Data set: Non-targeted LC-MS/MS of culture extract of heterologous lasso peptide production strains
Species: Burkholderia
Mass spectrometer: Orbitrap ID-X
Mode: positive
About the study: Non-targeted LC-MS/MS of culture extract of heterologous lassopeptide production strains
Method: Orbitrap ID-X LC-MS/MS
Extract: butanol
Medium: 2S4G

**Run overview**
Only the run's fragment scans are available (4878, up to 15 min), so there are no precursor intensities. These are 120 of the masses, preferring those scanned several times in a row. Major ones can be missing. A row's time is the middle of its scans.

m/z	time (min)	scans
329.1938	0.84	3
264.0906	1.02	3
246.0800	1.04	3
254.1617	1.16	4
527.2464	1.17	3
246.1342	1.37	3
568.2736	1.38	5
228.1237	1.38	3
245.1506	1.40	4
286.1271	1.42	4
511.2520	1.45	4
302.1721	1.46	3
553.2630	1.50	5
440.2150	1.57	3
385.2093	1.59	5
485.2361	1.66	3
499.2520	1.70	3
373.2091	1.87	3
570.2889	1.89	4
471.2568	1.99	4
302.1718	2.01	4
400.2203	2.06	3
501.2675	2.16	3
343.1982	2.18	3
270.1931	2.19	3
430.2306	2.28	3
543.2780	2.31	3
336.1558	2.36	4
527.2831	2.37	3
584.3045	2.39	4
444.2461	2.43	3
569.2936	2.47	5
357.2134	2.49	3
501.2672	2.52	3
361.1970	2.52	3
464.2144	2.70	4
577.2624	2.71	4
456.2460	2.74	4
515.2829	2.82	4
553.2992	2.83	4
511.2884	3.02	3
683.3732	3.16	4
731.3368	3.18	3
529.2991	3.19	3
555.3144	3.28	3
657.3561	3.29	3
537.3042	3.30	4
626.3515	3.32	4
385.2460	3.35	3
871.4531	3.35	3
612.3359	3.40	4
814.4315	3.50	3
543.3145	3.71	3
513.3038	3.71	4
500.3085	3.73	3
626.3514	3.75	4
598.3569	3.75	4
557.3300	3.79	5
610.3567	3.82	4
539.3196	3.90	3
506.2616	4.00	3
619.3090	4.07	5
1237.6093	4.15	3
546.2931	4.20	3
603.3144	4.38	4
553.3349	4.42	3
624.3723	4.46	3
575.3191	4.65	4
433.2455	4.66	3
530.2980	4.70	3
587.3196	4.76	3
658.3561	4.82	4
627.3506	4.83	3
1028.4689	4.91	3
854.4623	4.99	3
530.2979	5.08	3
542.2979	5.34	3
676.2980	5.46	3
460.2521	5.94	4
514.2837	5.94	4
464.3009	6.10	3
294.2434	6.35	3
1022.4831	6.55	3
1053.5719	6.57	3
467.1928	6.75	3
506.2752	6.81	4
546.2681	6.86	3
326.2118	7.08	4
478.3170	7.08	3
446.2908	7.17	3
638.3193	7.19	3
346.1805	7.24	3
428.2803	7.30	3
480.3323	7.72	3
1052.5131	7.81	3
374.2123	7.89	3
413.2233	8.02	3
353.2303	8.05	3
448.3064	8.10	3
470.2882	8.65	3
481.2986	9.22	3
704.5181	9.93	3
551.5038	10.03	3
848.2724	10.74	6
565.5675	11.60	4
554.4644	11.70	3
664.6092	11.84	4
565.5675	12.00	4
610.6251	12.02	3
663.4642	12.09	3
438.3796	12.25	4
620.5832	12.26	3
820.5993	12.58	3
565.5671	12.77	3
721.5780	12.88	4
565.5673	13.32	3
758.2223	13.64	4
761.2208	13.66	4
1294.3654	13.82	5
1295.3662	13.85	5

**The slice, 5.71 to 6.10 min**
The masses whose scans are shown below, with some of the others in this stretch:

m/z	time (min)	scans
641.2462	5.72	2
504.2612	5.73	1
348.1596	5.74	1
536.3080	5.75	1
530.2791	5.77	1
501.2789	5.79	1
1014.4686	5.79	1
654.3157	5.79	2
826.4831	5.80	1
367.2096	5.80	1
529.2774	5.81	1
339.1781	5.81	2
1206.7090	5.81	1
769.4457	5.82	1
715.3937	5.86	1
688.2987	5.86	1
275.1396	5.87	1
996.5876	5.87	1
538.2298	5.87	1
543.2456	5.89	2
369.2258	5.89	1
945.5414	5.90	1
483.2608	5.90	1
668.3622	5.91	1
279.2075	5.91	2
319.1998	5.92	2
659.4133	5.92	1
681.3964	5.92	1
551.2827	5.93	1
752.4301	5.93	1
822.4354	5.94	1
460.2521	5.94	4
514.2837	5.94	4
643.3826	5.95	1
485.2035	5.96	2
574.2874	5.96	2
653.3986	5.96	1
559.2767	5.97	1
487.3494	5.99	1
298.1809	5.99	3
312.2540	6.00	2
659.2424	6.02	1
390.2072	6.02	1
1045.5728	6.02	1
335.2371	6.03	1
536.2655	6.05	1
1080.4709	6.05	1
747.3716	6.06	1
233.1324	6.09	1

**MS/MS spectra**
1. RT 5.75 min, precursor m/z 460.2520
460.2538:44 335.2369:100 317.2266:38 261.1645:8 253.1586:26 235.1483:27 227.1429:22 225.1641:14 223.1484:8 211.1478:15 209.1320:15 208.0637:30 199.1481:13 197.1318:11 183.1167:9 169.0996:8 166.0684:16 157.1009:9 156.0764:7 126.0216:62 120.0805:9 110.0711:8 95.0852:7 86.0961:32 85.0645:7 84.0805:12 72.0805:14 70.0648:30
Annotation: Best ion formula, uncertain: C26H38NO4S+.

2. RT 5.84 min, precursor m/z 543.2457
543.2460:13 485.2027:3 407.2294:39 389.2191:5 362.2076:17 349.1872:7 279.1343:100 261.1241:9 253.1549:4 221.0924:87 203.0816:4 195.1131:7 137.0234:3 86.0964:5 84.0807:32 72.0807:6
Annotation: C27H35N4O8+; most likely C27H34N4O8 as [M+H]+. No structure assigned.

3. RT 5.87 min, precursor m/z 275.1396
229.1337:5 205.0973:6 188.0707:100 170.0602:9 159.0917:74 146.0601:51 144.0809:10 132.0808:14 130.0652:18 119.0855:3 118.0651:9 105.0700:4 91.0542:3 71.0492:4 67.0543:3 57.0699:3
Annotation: Fragment formulas: 188.0707 C11H10NO2+, 159.0917 C10H11N2+, 146.0601 C9H8NO+. C15H19N2O3+; most likely C15H18N2O3 as [M+H]+. No structure assigned.
Ranked candidates for C15H18N2O3 [M+H]+:
C4:0 N-Acyl Tryptophan, CCCC(=O)NC(Cc1c[nH]c2ccccc12)C(=O)O (in silico) (0.12)
3-(1H-indol-3-yl)-2-(2-methylpropanamido)propanoic acid, CC(C)C(=O)NC(Cc1c[nH]c2ccccc12)C(=O)O (0.05)
other (0.83)

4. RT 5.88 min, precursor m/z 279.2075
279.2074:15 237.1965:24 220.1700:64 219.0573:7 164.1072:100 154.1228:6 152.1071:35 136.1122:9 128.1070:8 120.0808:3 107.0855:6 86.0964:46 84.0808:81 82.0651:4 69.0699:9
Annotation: Precursor loses C2H2O to 237.1965. Fragment formulas: 237.1965 C14H25N2O+, 220.1700 C14H22NO+, 164.1072 C10H14NO+, 152.1071 C9H14NO+, 86.0964 C5H12N+, 84.0808 C5H10N+. C16H27N2O2+; most likely C16H26N2O2 as [M+H]+. No structure assigned.

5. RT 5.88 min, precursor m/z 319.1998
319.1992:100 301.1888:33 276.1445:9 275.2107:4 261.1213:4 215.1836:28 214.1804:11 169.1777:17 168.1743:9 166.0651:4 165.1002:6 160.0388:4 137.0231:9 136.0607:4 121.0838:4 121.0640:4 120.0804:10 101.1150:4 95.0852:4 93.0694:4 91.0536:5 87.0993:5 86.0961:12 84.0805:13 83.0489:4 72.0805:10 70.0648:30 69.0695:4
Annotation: Precursor loses H2O to 301.1888, CO2 to 275.2107. C16H28N2NaO3+; most likely C16H28N2O3 as [M+Na]+. No structure assigned.

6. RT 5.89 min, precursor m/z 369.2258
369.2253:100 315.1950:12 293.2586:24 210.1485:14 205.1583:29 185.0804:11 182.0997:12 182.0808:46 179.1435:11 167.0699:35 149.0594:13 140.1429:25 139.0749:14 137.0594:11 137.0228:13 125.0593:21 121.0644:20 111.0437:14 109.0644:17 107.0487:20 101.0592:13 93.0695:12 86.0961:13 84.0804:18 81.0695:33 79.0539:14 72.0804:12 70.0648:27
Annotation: Low-mass fragments fit 140.1429 C9H18N+, 84.0804 C5H10N+, 81.0695 C6H9+, 79.0539 C6H7+, 70.0648 C4H8N+. No confident formula. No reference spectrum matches.

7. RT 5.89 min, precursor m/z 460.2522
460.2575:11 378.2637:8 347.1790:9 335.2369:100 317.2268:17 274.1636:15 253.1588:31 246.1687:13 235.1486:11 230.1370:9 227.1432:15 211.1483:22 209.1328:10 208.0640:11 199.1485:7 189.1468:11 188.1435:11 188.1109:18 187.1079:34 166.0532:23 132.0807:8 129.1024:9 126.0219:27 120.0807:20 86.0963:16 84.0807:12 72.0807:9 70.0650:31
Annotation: Composition C26H38NO4S+; not identified further. Another ion of the same compound would help confirm this.

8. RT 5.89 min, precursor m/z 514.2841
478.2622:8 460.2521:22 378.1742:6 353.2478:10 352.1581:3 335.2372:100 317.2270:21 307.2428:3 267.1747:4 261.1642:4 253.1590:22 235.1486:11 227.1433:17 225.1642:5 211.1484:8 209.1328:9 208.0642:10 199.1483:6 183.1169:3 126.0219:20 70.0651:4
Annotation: Precursor loses 3 H2O to 460.2521. [M+H]+ of C26H43NO7S; best candidate, uncertain: 7-oxo-taurodeoxycholate, CC(CCC(=O)NCCS(=O)(=O)O)C1CCC2C3C(=O)CC4CC(O)CCC4(C)C3CC(O)C12C.
Ranked candidates for C26H43NO7S [M+H]+:
7-oxo-taurodeoxycholate, CC(CCC(=O)NCCS(=O)(=O)O)C1CCC2C3C(=O)CC4CC(O)CCC4(C)C3CC(O)C12C (0.53)
other (0.47)

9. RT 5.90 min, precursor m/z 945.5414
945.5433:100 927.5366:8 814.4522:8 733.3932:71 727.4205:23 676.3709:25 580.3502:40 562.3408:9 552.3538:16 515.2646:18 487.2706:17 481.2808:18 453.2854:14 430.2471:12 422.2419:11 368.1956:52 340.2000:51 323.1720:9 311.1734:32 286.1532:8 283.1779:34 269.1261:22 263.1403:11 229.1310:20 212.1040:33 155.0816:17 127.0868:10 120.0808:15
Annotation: Low-mass fragments fit 155.0816 C7H11N2O2+, 127.0868 C6H11N2O+, 120.0808 C8H10N+. No confident formula. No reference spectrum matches.

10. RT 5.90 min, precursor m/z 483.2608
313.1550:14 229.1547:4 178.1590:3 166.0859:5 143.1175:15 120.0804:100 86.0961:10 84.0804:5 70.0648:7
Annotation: C26H35N4O5+; most likely C26H34N4O5 as [M+H]+. No structure assigned.
Ranked candidates for C26H34N4O5 [M+H]+:
CC(C)CC(NC(=O)CN)C(=O)NC(Cc1ccccc1)C(=O)NC(Cc1ccccc1)C(=O)O (in silico) (0.09)
CCC(C)C(NC(=O)CN)C(=O)NC(Cc1ccccc1)C(=O)NC(Cc1ccccc1)C(=O)O (in silico) (0.05)
other (0.86)

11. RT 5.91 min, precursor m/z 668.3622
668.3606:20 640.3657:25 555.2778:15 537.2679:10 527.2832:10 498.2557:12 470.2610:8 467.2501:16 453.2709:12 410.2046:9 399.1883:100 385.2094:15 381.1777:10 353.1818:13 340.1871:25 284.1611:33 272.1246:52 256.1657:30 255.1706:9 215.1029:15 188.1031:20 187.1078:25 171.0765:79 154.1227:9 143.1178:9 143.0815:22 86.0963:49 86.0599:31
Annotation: C30H50N7O10+; most likely C30H49N7O10 as [M+H]+. No structure assigned. Class: Carboxylic acids and derivatives.

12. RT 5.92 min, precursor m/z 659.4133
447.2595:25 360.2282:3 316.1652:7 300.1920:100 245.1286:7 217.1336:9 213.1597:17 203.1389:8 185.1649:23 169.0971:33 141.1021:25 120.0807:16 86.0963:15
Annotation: Assigned ions: 447.2595 C23H35N4O5+, 300.1920 C14H26N3O4+, 213.1597 C11H21N2O2+, 185.1649 C10H21N2O+, 169.0971 C8H13N2O2+, 141.1021 C7H13N2O+. C34H55N6O7+; most likely C34H54N6O7 as [M+H]+. No structure assigned. Class: Polypeptides.

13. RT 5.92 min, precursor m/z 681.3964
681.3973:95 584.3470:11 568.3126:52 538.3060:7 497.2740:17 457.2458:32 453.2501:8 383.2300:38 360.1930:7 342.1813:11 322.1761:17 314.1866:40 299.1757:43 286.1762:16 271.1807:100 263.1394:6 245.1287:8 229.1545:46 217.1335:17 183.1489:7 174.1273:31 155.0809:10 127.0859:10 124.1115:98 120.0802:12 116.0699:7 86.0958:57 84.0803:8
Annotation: Appears at about the same time as scan 12, and the two masses fit one molecule, C34H54N6O7, as [M+H]+ there and [M+Na]+ here. Going by this scan only: Fragment formulas: 568.3126 C30H42N5O6+, 271.1807 C17H23N2O+, 124.1115 C8H14N+, 86.0958 C5H12N+. C36H53N6O7+; most likely C36H52N6O7 as [M+H]+. No structure assigned.

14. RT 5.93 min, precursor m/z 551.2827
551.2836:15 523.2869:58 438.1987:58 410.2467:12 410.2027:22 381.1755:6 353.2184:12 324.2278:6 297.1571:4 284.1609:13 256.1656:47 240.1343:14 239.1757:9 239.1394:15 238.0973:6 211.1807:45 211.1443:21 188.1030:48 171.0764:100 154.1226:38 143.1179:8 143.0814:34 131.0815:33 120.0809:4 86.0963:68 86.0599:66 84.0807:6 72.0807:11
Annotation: Assigned ions: 523.2869 C24H39N6O7+, 438.1987 C19H28N5O7+, 188.1030 C7H14N3O3+, 171.0764 C7H11N2O3+, 86.0963 C5H12N+, 86.0599 C4H8NO+. C25H39N6O8+; most likely C25H38N6O8 as [M+H]+. No structure assigned.

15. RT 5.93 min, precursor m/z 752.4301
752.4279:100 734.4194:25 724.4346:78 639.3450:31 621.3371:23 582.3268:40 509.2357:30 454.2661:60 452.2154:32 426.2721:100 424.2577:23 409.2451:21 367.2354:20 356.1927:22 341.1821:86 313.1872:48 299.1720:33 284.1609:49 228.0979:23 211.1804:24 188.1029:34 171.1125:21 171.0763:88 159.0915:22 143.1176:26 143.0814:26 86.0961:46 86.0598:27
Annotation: C43H55FN7O4+ fits the precursor's mass; [M+H]+ of C43H54FN7O4. Structure not assigned.

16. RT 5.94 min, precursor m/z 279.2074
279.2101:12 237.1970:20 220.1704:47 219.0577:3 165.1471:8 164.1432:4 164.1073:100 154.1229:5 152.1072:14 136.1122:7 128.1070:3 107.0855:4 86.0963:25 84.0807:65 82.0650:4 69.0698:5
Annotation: Precursor loses C2H2O to 237.1970. Assigned ions: 237.1970 C14H25N2O+, 220.1704 C14H22NO+, 164.1073 C10H14NO+, 152.1072 C9H14NO+, 86.0963 C5H12N+, 84.0807 C5H10N+. C16H27N2O2+; most likely C16H26N2O2 as [M+H]+. No structure assigned.

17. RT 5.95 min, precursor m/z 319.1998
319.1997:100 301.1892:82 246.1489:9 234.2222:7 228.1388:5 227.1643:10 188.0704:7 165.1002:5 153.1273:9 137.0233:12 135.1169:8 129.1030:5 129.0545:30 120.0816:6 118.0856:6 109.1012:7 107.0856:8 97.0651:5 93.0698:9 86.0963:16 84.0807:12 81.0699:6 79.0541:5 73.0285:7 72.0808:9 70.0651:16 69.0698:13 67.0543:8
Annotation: Precursor loses H2O to 301.1892. Assigned ions: 301.1892 C16H26N2NaO2+, 129.0545 C6H9O3+, 86.0963 C5H12N+, 70.0651 C4H8N+. Best ion formula, uncertain: C16H28N2NaO3+.

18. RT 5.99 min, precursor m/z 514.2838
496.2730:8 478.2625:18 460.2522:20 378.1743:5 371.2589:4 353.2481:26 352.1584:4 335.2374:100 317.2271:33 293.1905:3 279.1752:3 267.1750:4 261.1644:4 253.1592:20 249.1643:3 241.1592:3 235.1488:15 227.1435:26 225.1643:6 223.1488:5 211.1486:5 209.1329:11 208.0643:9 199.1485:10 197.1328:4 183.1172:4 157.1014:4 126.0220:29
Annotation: Composition C26H44NO7S+; not identified further. Class: Steroids and steroid derivatives.

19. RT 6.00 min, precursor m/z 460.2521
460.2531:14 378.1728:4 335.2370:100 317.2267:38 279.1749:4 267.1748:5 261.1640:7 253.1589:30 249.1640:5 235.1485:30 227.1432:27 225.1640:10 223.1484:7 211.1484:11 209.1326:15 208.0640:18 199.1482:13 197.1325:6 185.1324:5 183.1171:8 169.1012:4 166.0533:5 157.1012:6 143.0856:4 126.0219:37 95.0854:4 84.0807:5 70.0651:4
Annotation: Level 3: related to the [M+H-2H2O]+ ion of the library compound, CC(CCC(=O)NCCS(=O)(=O)O)C1CCC2C3C(O)CC4CC(=O)CCC4(C)C3CC(O)C12C, with -H2O (-18.0106 Da). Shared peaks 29, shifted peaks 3. Ion formula C26H38NO4S+. The formula is firmer than the structure.

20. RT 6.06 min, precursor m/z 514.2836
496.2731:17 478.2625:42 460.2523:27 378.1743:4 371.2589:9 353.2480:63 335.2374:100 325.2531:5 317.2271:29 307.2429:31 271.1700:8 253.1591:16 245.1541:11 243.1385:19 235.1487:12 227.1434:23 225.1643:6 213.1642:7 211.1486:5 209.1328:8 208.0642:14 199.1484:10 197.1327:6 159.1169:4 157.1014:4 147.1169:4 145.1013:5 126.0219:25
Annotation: Fragment formulas: 353.2480 C24H33O2+, 335.2374 C24H31O+. Composition C26H44NO7S+; not identified further. Class: Steroids and steroid derivatives.

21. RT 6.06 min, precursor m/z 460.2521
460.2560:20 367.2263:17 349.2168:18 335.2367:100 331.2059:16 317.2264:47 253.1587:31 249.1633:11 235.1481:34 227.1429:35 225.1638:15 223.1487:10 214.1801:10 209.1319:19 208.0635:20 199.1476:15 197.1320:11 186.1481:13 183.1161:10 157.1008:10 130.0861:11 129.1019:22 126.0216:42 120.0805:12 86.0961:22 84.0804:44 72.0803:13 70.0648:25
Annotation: Best ion formula, uncertain: C26H38NO4S+. May be an in-source fragment.

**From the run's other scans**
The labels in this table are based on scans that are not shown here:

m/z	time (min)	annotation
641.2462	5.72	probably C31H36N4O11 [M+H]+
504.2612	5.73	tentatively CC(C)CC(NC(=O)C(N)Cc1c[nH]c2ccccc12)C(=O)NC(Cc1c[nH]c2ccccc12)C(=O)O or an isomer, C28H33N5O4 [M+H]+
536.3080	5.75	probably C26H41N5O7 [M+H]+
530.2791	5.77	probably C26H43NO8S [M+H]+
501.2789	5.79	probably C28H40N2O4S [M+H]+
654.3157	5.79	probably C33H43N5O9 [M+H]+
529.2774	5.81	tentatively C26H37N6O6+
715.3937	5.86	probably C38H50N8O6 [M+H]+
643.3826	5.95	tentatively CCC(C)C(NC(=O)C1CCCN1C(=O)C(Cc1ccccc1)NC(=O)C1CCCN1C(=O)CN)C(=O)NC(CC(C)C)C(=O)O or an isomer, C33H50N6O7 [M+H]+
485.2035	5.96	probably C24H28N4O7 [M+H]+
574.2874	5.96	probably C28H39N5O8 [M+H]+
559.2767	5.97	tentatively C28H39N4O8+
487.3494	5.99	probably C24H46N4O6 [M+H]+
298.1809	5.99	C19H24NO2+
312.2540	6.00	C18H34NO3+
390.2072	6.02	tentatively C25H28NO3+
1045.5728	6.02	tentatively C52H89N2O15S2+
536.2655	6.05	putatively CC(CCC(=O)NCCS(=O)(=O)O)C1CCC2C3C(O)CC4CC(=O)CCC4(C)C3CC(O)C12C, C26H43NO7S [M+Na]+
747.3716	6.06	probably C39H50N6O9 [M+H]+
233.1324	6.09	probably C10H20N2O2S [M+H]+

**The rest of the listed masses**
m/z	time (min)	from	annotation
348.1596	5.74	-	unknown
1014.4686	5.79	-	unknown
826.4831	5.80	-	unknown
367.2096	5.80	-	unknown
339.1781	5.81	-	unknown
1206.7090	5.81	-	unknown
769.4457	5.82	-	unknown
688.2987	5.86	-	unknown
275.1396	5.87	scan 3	probably C15H18N2O3 [M+H]+
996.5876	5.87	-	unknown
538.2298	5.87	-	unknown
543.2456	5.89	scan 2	probably C27H34N4O8 [M+H]+
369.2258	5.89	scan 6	unknown
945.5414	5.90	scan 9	unknown
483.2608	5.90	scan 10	probably C26H34N4O5 [M+H]+
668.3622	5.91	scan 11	probably C30H49N7O10 [M+H]+
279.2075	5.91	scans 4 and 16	probably C16H26N2O2 [M+H]+
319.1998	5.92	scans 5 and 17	probably C16H28N2O3 [M+Na]+
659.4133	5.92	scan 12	probably C34H54N6O7 [M+H]+
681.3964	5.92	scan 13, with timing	probably C36H52N6O7 [M+H]+, though it may just be [M+Na]+ of the molecule that gives 659.4133 (C34H54N6O7)
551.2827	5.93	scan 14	probably C25H38N6O8 [M+H]+
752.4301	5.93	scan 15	probably C43H54FN7O4 [M+H]+
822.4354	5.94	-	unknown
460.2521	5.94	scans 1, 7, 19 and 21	tentatively C26H38NO4S+
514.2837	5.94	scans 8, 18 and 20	tentatively 7-oxo-taurodeoxycholate, C26H43NO7S [M+H]+
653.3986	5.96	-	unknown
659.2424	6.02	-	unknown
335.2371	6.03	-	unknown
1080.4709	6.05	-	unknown